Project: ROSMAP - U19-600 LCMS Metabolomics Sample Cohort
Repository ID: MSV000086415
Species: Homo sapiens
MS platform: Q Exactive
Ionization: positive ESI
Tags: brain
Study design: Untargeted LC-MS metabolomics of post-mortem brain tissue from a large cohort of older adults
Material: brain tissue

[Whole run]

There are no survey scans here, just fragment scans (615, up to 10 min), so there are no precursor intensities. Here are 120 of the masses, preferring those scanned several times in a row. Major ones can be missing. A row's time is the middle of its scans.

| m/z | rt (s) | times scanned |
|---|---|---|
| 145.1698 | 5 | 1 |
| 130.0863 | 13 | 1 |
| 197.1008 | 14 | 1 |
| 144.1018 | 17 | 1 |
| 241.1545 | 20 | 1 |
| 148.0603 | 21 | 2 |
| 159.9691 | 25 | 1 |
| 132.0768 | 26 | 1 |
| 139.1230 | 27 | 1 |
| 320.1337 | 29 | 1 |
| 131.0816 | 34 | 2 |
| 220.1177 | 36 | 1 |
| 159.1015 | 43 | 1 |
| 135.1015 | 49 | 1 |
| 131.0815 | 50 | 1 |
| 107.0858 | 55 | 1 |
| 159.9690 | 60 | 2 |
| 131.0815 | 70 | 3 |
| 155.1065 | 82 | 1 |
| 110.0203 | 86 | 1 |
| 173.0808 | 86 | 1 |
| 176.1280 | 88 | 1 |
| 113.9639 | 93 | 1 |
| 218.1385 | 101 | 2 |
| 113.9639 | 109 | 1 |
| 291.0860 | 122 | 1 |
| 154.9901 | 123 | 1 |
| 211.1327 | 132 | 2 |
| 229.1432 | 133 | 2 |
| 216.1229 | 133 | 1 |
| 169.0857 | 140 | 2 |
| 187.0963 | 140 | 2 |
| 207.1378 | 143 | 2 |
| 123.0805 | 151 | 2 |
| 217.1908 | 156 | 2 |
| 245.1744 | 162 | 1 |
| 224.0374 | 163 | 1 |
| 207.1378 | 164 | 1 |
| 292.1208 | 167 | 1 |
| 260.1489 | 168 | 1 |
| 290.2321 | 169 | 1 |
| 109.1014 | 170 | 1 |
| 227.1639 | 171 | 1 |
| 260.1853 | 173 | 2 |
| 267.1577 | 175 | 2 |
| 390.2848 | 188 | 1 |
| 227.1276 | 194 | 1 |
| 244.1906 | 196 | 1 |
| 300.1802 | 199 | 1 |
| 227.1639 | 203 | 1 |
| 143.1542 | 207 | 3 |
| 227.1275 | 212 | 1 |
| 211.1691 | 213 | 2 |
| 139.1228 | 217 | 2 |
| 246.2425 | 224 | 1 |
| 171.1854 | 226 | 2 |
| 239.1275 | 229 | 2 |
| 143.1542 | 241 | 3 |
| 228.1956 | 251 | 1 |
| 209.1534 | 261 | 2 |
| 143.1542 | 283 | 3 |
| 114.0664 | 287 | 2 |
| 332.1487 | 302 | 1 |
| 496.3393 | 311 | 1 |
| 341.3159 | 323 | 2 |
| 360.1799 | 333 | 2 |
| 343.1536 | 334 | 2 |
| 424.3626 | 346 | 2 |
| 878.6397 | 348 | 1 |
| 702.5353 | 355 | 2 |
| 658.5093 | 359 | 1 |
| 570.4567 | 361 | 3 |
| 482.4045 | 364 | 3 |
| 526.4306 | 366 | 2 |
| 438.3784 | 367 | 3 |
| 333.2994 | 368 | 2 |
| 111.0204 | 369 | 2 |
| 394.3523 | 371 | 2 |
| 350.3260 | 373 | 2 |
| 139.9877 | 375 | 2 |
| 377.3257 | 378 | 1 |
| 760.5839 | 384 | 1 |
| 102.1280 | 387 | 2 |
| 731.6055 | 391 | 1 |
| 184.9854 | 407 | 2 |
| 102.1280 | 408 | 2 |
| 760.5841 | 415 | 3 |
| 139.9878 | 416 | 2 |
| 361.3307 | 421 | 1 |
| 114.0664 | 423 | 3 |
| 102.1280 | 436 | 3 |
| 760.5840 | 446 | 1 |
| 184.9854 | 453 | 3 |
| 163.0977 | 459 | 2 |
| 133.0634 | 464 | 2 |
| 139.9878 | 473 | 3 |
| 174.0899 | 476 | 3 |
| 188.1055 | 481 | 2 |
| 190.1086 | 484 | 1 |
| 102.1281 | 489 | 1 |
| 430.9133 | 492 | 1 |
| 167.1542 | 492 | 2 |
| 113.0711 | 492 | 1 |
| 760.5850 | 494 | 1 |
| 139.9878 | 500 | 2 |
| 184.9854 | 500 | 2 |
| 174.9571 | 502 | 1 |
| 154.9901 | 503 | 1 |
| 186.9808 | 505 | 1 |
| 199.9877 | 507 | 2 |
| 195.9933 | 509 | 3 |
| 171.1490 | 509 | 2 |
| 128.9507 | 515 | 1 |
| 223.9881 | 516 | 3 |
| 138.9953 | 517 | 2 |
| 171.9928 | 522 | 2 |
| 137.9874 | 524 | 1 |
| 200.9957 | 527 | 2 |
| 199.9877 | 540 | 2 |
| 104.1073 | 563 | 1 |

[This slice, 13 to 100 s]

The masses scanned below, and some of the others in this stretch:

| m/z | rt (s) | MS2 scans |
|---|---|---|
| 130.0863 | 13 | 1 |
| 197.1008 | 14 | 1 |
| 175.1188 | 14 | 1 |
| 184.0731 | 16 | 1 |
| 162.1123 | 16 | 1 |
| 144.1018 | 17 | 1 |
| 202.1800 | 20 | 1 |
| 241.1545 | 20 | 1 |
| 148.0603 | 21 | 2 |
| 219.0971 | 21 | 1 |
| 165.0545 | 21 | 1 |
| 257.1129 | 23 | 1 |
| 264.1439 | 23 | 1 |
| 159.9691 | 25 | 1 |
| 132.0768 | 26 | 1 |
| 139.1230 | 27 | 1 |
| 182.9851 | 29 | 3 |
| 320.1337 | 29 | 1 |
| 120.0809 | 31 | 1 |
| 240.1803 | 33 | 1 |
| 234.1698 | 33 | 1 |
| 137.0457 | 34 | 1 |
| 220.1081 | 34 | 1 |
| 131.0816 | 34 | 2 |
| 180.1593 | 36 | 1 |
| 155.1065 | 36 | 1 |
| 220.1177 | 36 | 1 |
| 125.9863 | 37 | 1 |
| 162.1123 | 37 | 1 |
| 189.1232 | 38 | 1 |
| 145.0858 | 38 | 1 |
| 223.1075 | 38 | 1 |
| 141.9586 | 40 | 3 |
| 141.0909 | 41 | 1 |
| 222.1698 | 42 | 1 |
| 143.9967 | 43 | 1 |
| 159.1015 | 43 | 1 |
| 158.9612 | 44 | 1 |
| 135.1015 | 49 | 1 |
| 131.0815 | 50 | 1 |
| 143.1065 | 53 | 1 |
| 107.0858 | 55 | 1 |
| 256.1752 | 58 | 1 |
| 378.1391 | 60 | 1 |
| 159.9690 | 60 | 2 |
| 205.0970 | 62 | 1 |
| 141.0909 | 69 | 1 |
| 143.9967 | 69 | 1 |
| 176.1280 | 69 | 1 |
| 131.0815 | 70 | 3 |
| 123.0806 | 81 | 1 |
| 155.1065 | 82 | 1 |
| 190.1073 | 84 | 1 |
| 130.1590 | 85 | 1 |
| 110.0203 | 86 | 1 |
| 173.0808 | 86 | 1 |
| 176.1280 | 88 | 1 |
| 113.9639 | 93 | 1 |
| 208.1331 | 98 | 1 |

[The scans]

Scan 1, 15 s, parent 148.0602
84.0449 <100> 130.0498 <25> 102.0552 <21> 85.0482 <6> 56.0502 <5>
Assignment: Neutral formula C5H9NO4 ([M+H]+); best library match glutamic acid, SMILES NC(CCC(=O)O)C(=O)O. Class: Carboxylic acids and derivatives.
Peak assignments: m/z 130.0498 C5H8NO3+ (loss of H2O); m/z 102.0552 C4H8NO2+ (loss of CH2O2); m/z 84.0449 C4H6NO+ (loss of CH2O2 + H2O); m/z 56.0502 C3H6N+ (loss of C2H4O4)

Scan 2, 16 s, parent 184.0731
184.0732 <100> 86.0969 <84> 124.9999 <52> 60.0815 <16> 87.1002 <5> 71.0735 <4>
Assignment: [M]+, C5H15NO4P, C[N+](C)(C)CCOP(=O)(O)O, Phosphocholine [level 2] A positional isomer or stereoisomer could give the same spectrum. Compound class: Organic nitrogen compounds > Organonitrogen compounds.
Peak assignments: m/z 184.0732 precursor; m/z 124.9999 C2H6O4P+ (loss of C3H9N); m/z 86.0969 C5H12N+ (loss of H3PO4); m/z 60.0815 C3H10N+ protonated trimethylamine

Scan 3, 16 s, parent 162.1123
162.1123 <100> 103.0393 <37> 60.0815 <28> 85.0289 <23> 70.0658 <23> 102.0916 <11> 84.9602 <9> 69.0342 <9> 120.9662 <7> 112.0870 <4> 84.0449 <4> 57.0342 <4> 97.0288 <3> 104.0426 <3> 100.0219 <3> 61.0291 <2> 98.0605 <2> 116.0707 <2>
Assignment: The ion is C7H16NO3+.
Peak assignments: m/z 162.1123 precursor; m/z 116.0707 C5H10NO2+ (loss of C2H6O); m/z 103.0393 C4H7O3+ (loss of C3H9N); m/z 102.0916 C5H12NO+ (loss of C2H4O2); m/z 98.0605 C5H8NO+; m/z 85.0289 C4H5O2+; m/z 84.0449 C4H6NO+; m/z 70.0658 C4H8N+ (loss of C3H8O3); m/z 69.0342 C4H5O+; m/z 61.0291 C2H5O2+; m/z 60.0815 C3H10N+; m/z 57.0342 C3H5O+

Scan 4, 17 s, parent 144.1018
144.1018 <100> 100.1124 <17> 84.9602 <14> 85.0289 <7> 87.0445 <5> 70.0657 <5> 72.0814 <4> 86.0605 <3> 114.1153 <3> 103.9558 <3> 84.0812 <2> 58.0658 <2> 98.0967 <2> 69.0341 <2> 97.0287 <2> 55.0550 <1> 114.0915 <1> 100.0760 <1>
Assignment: The ion is C7H14NO2+.
Peak assignments: m/z 144.1018 precursor; m/z 114.0915 C6H12NO+ (loss of CH2O); m/z 100.1124 C6H14N+ (loss of CO2); m/z 100.0760 C5H10NO+ (loss of C2H4O); m/z 98.0967 C6H12N+ (loss of CH2O2); m/z 87.0445 C4H7O2+ (loss of C3H7N); m/z 86.0605 C4H8NO+ (loss of C3H6O); m/z 85.0289 C4H5O2+ (loss of C3H9N); m/z 84.0812 C5H10N+ (loss of C2H4O2); m/z 72.0814 C4H10N+ (loss of C3H4O2); m/z 70.0657 C4H8N+ (loss of C3H6O2); m/z 69.0341 C4H5O+ (loss of C3H9NO); m/z 58.0658 C3H8N+ (loss of C4H6O2); m/z 55.0550 C4H7+ (loss of C3H7NO2)

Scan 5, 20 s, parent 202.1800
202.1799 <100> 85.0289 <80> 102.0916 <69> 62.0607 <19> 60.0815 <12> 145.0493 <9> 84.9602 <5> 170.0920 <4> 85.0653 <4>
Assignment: The ion is C11H24NO2+.
Peak assignments: m/z 202.1799 precursor; m/z 102.0916 C5H12NO+; m/z 85.0653 C5H9O+; m/z 85.0289 C4H5O2+; m/z 62.0607 C2H8NO+; m/z 60.0815 C3H10N+

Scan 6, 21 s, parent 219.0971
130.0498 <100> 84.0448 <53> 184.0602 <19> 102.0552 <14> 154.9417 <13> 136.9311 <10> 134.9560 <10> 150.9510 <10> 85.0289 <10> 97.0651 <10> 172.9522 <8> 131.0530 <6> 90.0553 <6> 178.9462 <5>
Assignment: C8H15N2O5+; most likely C8H14N2O5 as [M+H]+. No structure assigned. Likely class: Carboxylic acids and derivatives.
Peak assignments: m/z 184.0602 C8H10NO4+ (loss of H2O + NH3); m/z 130.0498 C5H8NO3+ (loss of C3H7NO2); m/z 102.0552 C4H8NO2+; m/z 97.0651 C6H9O+; m/z 90.0553 C3H8NO2+; m/z 85.0289 C4H5O2+; m/z 84.0448 C4H6NO+
Possible structures for C8H14N2O5 [M+H]+ (probability): N-lactoylglutamine, CC(O)C(=O)NC(CCC(N)=O)C(=O)O 49%; something else 51%

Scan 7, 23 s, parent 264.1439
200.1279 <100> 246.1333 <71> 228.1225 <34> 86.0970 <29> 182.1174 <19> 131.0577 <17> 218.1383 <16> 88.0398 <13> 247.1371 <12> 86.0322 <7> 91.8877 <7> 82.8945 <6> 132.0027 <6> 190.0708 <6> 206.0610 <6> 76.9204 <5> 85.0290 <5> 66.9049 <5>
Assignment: C11H22NO6+; most likely C11H21NO6 as [M+H]+. No structure assigned. Likely class: Carboxylic acids and derivatives.
Peak assignments: m/z 246.1333 C11H20NO5+ (loss of H2O); m/z 228.1225 C11H18NO4+ (loss of 2 H2O); m/z 218.1383 C10H20NO4+ (loss of CH2O2); m/z 200.1279 C10H18NO3+ (loss of CH2O2 + H2O); m/z 190.0708 C7H12NO5+ (loss of C4H10O); m/z 182.1174 C10H16NO2+; m/z 88.0398 C3H6NO2+; m/z 86.0970 C5H12N+; m/z 85.0290 C4H5O2+
Possible structures for C11H21NO6 [M+H]+ (probability): CC(C)CC(NCC(=O)C(O)C(O)CO)C(=O)O 19%; CC(C)CC(NCC1(O)OCC(O)C1O)C(=O)O (in silico) 11%; CCC(C)C(NCC(=O)C(O)C(O)CO)C(=O)O 4%; something else 66%

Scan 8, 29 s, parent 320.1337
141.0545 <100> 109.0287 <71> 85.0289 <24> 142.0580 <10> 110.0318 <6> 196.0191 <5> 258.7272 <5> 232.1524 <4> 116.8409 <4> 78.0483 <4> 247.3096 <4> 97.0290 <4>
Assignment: C13H22NO8+; most likely C13H18O8 as [M+NH4]+. No structure assigned. Likely class: Organooxygen compounds.
Peak assignments: m/z 141.0545 C7H9O3+; m/z 109.0287 C6H5O2+; m/z 97.0290 C5H5O2+; m/z 85.0289 C4H5O2+
Possible structures for C13H18O8 [M+NH4]+ (probability): Methoxybenzenediol + O-Hex, COc1cc(O)ccc1OC1OC(CO)C(O)C(O)C1O 26%; COc1cc(O)cc(OC2OC(CO)C(O)C(O)C2O)c1 13%; Tachioside, COc1cc(OC2OC(CO)C(O)C(O)C2O)ccc1O 12%; COc1ccc(O)c(OC2OC(CO)C(O)C(O)C2O)c1 7%; COc1c(O)cccc1OC1OC(CO)C(O)C(O)C1O 6%; something else 36%

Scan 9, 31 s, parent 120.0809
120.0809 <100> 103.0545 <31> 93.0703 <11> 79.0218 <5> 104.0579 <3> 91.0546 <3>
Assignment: The ion is C8H10N+.
Peak assignments: m/z 120.0809 precursor; m/z 103.0545 C8H7+ (loss of NH3); m/z 93.0703 C7H9+ (loss of HCN); m/z 91.0546 C7H7+ (loss of CH3N)

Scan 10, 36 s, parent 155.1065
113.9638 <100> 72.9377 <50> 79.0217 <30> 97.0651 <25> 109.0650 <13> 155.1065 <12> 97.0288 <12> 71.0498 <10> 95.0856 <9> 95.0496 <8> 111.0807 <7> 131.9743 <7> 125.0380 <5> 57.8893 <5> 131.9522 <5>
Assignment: Ion formula probably C9H15O2+. Some main peaks are unassigned, so the spectrum may be mixed.

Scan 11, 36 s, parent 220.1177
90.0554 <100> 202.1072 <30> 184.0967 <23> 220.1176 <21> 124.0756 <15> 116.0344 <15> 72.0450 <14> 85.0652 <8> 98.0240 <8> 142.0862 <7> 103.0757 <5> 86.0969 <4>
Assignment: [M+H]+, C9H17NO5, C(=O)(O)CCNC(=O)C(O)C(C)(C)CO, pantothenic acid [level 2]. (Organic oxygen compounds > Organooxygen compounds).
Peak assignments: m/z 220.1176 precursor; m/z 202.1072 C9H16NO4+ (loss of H2O); m/z 184.0967 C9H14NO3+ (loss of 2 H2O); m/z 142.0862 C7H12NO2+ (loss of C2H6O3); m/z 124.0756 C7H10NO+; m/z 116.0344 C4H6NO3+; m/z 103.0757 C5H11O2+; m/z 98.0240 C4H4NO2+; m/z 90.0554 C3H8NO2+; m/z 86.0969 C5H12N+; m/z 85.0652 C5H9O+; m/z 72.0450 C3H6NO+

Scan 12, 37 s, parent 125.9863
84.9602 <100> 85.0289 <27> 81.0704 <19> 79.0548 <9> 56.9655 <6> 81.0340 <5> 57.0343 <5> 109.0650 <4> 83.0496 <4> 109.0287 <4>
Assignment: No formula scored well. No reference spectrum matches.

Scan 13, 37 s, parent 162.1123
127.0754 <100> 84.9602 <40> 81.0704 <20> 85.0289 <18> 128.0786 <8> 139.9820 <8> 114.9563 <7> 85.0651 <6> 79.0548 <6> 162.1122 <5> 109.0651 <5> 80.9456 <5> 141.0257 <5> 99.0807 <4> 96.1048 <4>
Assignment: C7H16NO3+; most likely C7H12O3 as [M+NH4]+. No structure assigned.
Peak assignments: m/z 162.1122 precursor; m/z 127.0754 C7H11O2+ (loss of H2O + NH3); m/z 109.0651 C7H9O+ (loss of 2 H2O + NH3); m/z 99.0807 C6H11O+ (loss of CH5NO2); m/z 85.0651 C5H9O+ (loss of C2H7NO2); m/z 85.0289 C4H5O2+; m/z 81.0704 C6H9+; m/z 79.0548 C6H7+

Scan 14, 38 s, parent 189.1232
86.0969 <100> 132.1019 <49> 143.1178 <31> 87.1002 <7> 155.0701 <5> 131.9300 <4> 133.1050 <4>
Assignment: C8H17N2O3+; most likely C8H16N2O3 as [M+H]+. No structure assigned. Likely class: Carboxylic acids and derivatives.
Peak assignments: m/z 143.1178 C7H15N2O+ (loss of CH2O2); m/z 132.1019 C6H14NO2+ (loss of C2H3NO); m/z 86.0969 C5H12N+
Possible structures for C8H16N2O3 [M+H]+ (probability): Gly-Ile, CCC(C)C(NC(=O)CN)C(=O)O 15%; Gly-Leu, CC(C)CC(NC(=O)CN)C(=O)O 12%; something else 73%

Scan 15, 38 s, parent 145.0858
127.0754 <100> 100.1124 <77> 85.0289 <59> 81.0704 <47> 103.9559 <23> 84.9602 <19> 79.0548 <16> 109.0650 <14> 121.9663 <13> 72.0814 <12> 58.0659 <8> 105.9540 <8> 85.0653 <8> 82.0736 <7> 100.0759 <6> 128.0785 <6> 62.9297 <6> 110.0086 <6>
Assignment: Elutes with scan 13, and together they fit one molecule, C7H12O3, as [M+NH4]+ there and [M+H]+ here. The ion is then C7H13O3+.
Peak assignments: m/z 127.0754 C7H11O2+ (loss of H2O); m/z 109.0650 C7H9O+ (loss of 2 H2O); m/z 85.0653 C5H9O+ (loss of C2H4O2); m/z 85.0289 C4H5O2+ (loss of C3H8O); m/z 81.0704 C6H9+ (loss of CH2O2 + H2O); m/z 79.0548 C6H7+

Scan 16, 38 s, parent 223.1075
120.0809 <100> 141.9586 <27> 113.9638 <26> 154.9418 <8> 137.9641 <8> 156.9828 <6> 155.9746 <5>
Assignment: C11H15N2O3+; most likely C11H14N2O3 as [M+H]+. No structure assigned.
Peak assignments: m/z 120.0809 C8H10N+

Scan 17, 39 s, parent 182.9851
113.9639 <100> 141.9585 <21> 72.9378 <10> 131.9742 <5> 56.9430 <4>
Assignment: Likely inorganic or metal-containing ion.

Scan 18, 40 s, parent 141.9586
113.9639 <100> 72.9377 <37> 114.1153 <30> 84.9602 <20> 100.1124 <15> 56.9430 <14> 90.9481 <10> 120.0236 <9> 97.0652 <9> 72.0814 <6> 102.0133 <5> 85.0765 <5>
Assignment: Likely inorganic or metal-containing ion.

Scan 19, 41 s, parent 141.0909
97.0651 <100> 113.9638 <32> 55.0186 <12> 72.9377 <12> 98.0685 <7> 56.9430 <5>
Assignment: The ion is C8H13O2+.
Peak assignments: m/z 97.0651 C6H9O+ (loss of C2H4O); m/z 55.0186 C3H3O+ (loss of C5H10O)
Possible structures for C8H12O2 [M+H]+ (probability): ethenyl hex-2-enoate, C=COC(=O)C=CCCC 23%; 6-ethenoxyhex-1-en-3-one, C=COCCCC(=O)C=C 7%; CCCC=CC(=O)CC=O (in silico) 5%; 5-oxooct-6-enal, CC=CC(=O)CCCC=O 4%; ethenyl 4-methylpent-2-enoate, C=COC(=O)C=CC(C)C 4%; something else 57%

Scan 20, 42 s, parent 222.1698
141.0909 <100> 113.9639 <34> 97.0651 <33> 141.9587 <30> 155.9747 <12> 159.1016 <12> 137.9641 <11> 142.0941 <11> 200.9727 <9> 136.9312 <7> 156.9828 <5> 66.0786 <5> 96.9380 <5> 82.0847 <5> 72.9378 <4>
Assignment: C10H24NO4+; most likely C10H20O4 as [M+NH4]+. No structure assigned.
Peak assignments: m/z 159.1016 C8H15O3+; m/z 141.0909 C8H13O2+; m/z 97.0651 C6H9O+

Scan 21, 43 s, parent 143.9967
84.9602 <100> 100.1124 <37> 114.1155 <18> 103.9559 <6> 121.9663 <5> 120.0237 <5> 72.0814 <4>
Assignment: Likely inorganic or metal-containing ion. This scan alone may not settle the call.

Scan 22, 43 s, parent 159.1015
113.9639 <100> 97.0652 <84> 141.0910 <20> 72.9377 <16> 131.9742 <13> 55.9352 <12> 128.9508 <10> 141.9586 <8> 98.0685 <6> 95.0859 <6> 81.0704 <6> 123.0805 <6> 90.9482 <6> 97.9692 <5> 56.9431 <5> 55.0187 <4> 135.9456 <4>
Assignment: C8H15O3+; most likely C8H14O3 as [M+H]+. No structure assigned. Some main peaks are unassigned, so the spectrum may be mixed.

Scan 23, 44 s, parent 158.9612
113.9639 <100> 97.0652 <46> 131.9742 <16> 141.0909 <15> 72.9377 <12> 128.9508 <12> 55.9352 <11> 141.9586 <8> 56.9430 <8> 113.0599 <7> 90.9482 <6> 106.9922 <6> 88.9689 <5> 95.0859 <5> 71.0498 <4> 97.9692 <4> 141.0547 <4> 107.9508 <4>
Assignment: Likely inorganic or metal-containing ion.

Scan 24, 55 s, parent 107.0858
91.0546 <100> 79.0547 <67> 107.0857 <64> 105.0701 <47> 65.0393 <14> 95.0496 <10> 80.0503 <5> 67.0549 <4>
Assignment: The ion is C8H11+.
Peak assignments: m/z 107.0857 precursor; m/z 91.0546 C7H7+ (loss of CH4); m/z 79.0547 C6H7+ (loss of C2H4); m/z 67.0549 C5H7+ (loss of C3H4); m/z 65.0393 C5H5+ (loss of C3H6)
Possible structures for C8H12O [M+H-H2O]+ (probability): 2,5-dimethylcyclohexa-2,4-dien-1-ol, CC1=CC=C(C)C(O)C1 7%; 1,5-dimethylcyclohexa-2,4-dien-1-ol, CC1=CC=CC(C)(O)C1 6%; 1,4-dimethylcyclohexa-2,4-dien-1-ol, CC1=CCC(C)(O)C=C1 5%; something else 82%

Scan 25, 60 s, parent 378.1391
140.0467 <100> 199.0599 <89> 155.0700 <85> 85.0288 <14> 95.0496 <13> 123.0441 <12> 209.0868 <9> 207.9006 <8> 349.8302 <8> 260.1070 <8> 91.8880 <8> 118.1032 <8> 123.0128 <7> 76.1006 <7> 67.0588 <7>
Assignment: [M+NH4]+ of C15H20O10: Glucosyringic acid, COc1cc(C(=O)O)cc(OC)c1OC1OC(CO)C(O)C(O)C1O, or an isomer much like it. Likely class: Tannins.
Peak assignments: m/z 199.0599 C9H11O5+; m/z 155.0700 C8H11O3+; m/z 140.0467 C7H8O3+•; m/z 123.0441 C7H7O2+; m/z 95.0496 C6H7O+; m/z 85.0288 C4H5O2+
Possible structures for C15H20O10 [M+NH4]+ (probability): Glucosyringic acid, COc1cc(C(=O)O)cc(OC)c1OC1OC(CO)C(O)C(O)C1O 39%; Benzoic acid + 1O, 2MeO, O-Hex, COc1cc(C(=O)OC2OC(CO)C(O)C(O)C2O)cc(OC)c1O 12%; something else 49%

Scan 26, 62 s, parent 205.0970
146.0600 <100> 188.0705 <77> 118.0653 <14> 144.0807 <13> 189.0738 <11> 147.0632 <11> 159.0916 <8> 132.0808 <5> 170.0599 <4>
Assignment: Putatively Tryptophan (C11H12N2O2, [M+H]+): NC(Cc1c[nH]c2ccccc12)C(=O)O Alternative with the same formula: O=C(O)CNCc1c[nH]c2ccccc12. (Organoheterocyclic compounds > Indoles and derivatives).
Peak assignments: m/z 188.0705 C11H10NO2+ (loss of NH3); m/z 170.0599 C11H8NO+ (loss of H2O + NH3); m/z 159.0916 C10H11N2+ (loss of CH2O2); m/z 146.0600 C9H8NO+ (loss of C2H5NO); m/z 144.0807 C10H10N+ (loss of CH3NO2); m/z 132.0808 C9H10N+ (loss of C2H3NO2); m/z 118.0653 C8H8N+ (loss of C3H5NO2)

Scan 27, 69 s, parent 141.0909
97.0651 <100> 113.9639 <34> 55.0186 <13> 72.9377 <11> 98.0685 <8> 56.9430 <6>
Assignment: The ion is C8H13O2+.
Peak assignments: m/z 97.0651 C6H9O+ (loss of C2H4O); m/z 55.0186 C3H3O+ (loss of C5H10O)
Possible structures for C8H12O2 [M+H]+ (probability): ethenyl hex-2-enoate, C=COC(=O)C=CCCC 23%; 6-ethenoxyhex-1-en-3-one, C=COCCCC(=O)C=C 7%; CCCC=CC(=O)CC=O (in silico) 5%; 5-oxooct-6-enal, CC=CC(=O)CCCC=O 4%; ethenyl 4-methylpent-2-enoate, C=COC(=O)C=CC(C)C 4%; something else 57%

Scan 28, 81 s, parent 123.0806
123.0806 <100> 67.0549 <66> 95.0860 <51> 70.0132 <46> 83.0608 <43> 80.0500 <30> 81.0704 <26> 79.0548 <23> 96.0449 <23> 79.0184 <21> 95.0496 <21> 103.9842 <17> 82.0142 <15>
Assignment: C8H11O+; most likely C8H10O as [M+H]+. No structure assigned.
Peak assignments: m/z 123.0806 precursor; m/z 95.0860 C7H11+ (loss of CO); m/z 95.0496 C6H7O+ (loss of C2H4); m/z 81.0704 C6H9+ (loss of C2H2O); m/z 79.0548 C6H7+ (loss of C2H4O); m/z 79.0184 C5H3O+ (loss of C3H8); m/z 67.0549 C5H7+ (loss of C3H4O)

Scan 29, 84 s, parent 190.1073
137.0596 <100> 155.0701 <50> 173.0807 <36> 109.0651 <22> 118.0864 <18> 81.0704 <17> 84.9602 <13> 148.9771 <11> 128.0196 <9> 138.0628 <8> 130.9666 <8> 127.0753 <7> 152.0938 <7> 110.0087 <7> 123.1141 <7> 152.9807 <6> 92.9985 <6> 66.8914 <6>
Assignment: C8H16NO4+; most likely C8H12O4 as [M+NH4]+. No structure assigned.
Peak assignments: m/z 173.0807 C8H13O4+ (loss of NH3); m/z 155.0701 C8H11O3+ (loss of H2O + NH3); m/z 137.0596 C8H9O2+ (loss of 2 H2O + NH3); m/z 127.0753 C7H11O2+ (loss of CH5NO2); m/z 109.0651 C7H9O+; m/z 81.0704 C6H9+

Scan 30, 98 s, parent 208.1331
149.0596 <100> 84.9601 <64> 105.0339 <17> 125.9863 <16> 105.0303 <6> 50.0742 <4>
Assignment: The ion is C12H18NO2+.
Peak assignments: m/z 149.0596 C9H9O2+ (loss of C3H9N); m/z 105.0339 C7H5O+
Possible structures for C12H17NO2 [M]+ (probability): Phenylalanine betaine, C[N+](C)(C)C(Cc1ccccc1)C(=O)[O-] 12%; something else 88%

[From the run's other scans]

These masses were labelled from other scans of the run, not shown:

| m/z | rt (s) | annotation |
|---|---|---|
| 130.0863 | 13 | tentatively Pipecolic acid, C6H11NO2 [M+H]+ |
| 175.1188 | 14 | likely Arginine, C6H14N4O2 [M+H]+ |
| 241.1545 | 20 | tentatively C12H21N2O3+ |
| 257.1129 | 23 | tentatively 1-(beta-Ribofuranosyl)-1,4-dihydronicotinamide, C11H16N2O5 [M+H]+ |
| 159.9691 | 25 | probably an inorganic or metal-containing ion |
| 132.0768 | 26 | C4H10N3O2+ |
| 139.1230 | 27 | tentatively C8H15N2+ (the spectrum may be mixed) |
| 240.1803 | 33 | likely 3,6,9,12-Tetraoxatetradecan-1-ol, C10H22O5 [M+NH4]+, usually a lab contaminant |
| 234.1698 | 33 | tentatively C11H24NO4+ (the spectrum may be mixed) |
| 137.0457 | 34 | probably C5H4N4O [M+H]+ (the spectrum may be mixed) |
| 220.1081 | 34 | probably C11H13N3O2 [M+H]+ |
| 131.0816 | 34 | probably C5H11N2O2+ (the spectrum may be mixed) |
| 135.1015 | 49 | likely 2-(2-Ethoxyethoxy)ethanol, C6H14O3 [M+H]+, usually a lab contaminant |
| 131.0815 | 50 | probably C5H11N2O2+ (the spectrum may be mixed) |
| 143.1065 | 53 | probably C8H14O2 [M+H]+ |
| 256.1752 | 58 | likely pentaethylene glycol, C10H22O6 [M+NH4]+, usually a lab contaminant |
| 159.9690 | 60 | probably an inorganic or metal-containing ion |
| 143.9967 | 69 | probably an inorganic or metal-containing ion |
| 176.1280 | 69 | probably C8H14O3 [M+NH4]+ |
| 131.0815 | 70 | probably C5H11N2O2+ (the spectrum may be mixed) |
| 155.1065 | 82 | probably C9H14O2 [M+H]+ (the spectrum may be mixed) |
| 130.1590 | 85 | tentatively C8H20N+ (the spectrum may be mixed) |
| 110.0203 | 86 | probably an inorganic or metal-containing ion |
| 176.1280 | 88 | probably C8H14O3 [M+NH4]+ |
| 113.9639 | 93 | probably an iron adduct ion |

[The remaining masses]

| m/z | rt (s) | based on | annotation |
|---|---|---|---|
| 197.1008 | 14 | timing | probably [M+Na]+ of the molecule that gives 175.1188 (likely Arginine) |
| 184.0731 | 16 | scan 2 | putatively Phosphocholine, C5H15NO4P [M]+ |
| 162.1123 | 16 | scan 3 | C7H16NO3+ |
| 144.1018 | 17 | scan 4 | C7H14NO2+ |
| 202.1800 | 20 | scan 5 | C11H24NO2+ |
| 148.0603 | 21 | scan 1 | putatively glutamic acid, C5H9NO4 [M+H]+ |
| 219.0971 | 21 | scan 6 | probably C8H14N2O5 [M+H]+ |
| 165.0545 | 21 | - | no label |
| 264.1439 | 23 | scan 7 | probably C11H21NO6 [M+H]+ |
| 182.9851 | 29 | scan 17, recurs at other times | probably an inorganic or metal-containing ion (perhaps background, or a peak's tail) |
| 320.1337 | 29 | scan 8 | probably C13H18O8 [M+NH4]+ |
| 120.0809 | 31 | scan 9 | C8H10N+ |
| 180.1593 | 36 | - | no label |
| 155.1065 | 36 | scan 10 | tentatively C9H15O2+ (the spectrum may be mixed) |
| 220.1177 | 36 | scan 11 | putatively pantothenic acid, C9H17NO5 [M+H]+ |
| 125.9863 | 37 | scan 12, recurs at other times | no label (perhaps background, or a peak's tail) |
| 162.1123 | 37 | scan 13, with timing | probably [M+NH4]+ of the molecule that gives 145.0858 (C7H12O3) |
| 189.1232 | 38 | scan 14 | probably C8H16N2O3 [M+H]+ |
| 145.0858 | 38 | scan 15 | probably C7H12O3 [M+H]+ |
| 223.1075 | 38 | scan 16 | probably C11H14N2O3 [M+H]+ |
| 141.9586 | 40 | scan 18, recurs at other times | probably an inorganic or metal-containing ion (perhaps background, or a peak's tail) |
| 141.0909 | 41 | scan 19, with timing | probably [M+H-H2O]+ of the molecule that gives 159.1015 (C8H14O3) |
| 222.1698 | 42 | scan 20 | probably C10H20O4 [M+NH4]+ |
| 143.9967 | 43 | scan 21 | probably an inorganic or metal-containing ion |
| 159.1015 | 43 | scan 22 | probably C8H14O3 [M+H]+ (the spectrum may be mixed) |
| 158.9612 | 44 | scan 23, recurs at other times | probably an inorganic or metal-containing ion (perhaps background, or a peak's tail) |
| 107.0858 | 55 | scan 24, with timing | probably [M+H-2H2O]+ of the molecule that gives 143.1065 (C8H14O2) |
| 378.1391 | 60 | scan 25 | Glucosyringic acid or an isomer, C15H20O10 [M+NH4]+ |
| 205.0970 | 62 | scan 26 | putatively Tryptophan or an isomer, C11H12N2O2 [M+H]+ |
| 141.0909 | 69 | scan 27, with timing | probably [M+H-H2O]+ of the molecule that gives 176.1280 (C8H14O3) |
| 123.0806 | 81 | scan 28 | probably C8H10O [M+H]+ |
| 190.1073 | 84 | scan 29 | probably C8H12O4 [M+NH4]+ |
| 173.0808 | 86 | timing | probably [M+H]+ of the molecule that gives 190.1073 (C8H12O4) |
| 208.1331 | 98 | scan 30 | C12H18NO2+ |

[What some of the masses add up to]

- At 14 s, 2 masses probably come from one molecule, likely Arginine (C6H14N4O2): 175.1188 [M+H]+ and 197.1008 [M+Na]+.
- At 38 s, 2 masses probably come from one molecule, C7H12O3: 145.0858 [M+H]+ and 162.1123 [M+NH4]+.
- At 43 s, 2 masses probably come from one molecule, C8H14O3: 159.1015 [M+H]+ and 141.0909 [M+H-H2O]+.
- At 53 s, 2 masses probably come from one molecule, C8H14O2: 143.1065 [M+H]+ and 107.0858 [M+H-2H2O]+.
- At 69 s, 2 masses probably come from one molecule, C8H14O3: 176.1280 [M+NH4]+ and 141.0909 [M+H-H2O]+.
- At 84 s, 2 masses probably come from one molecule, C8H12O4: 190.1073 [M+NH4]+ and 173.0808 [M+H]+.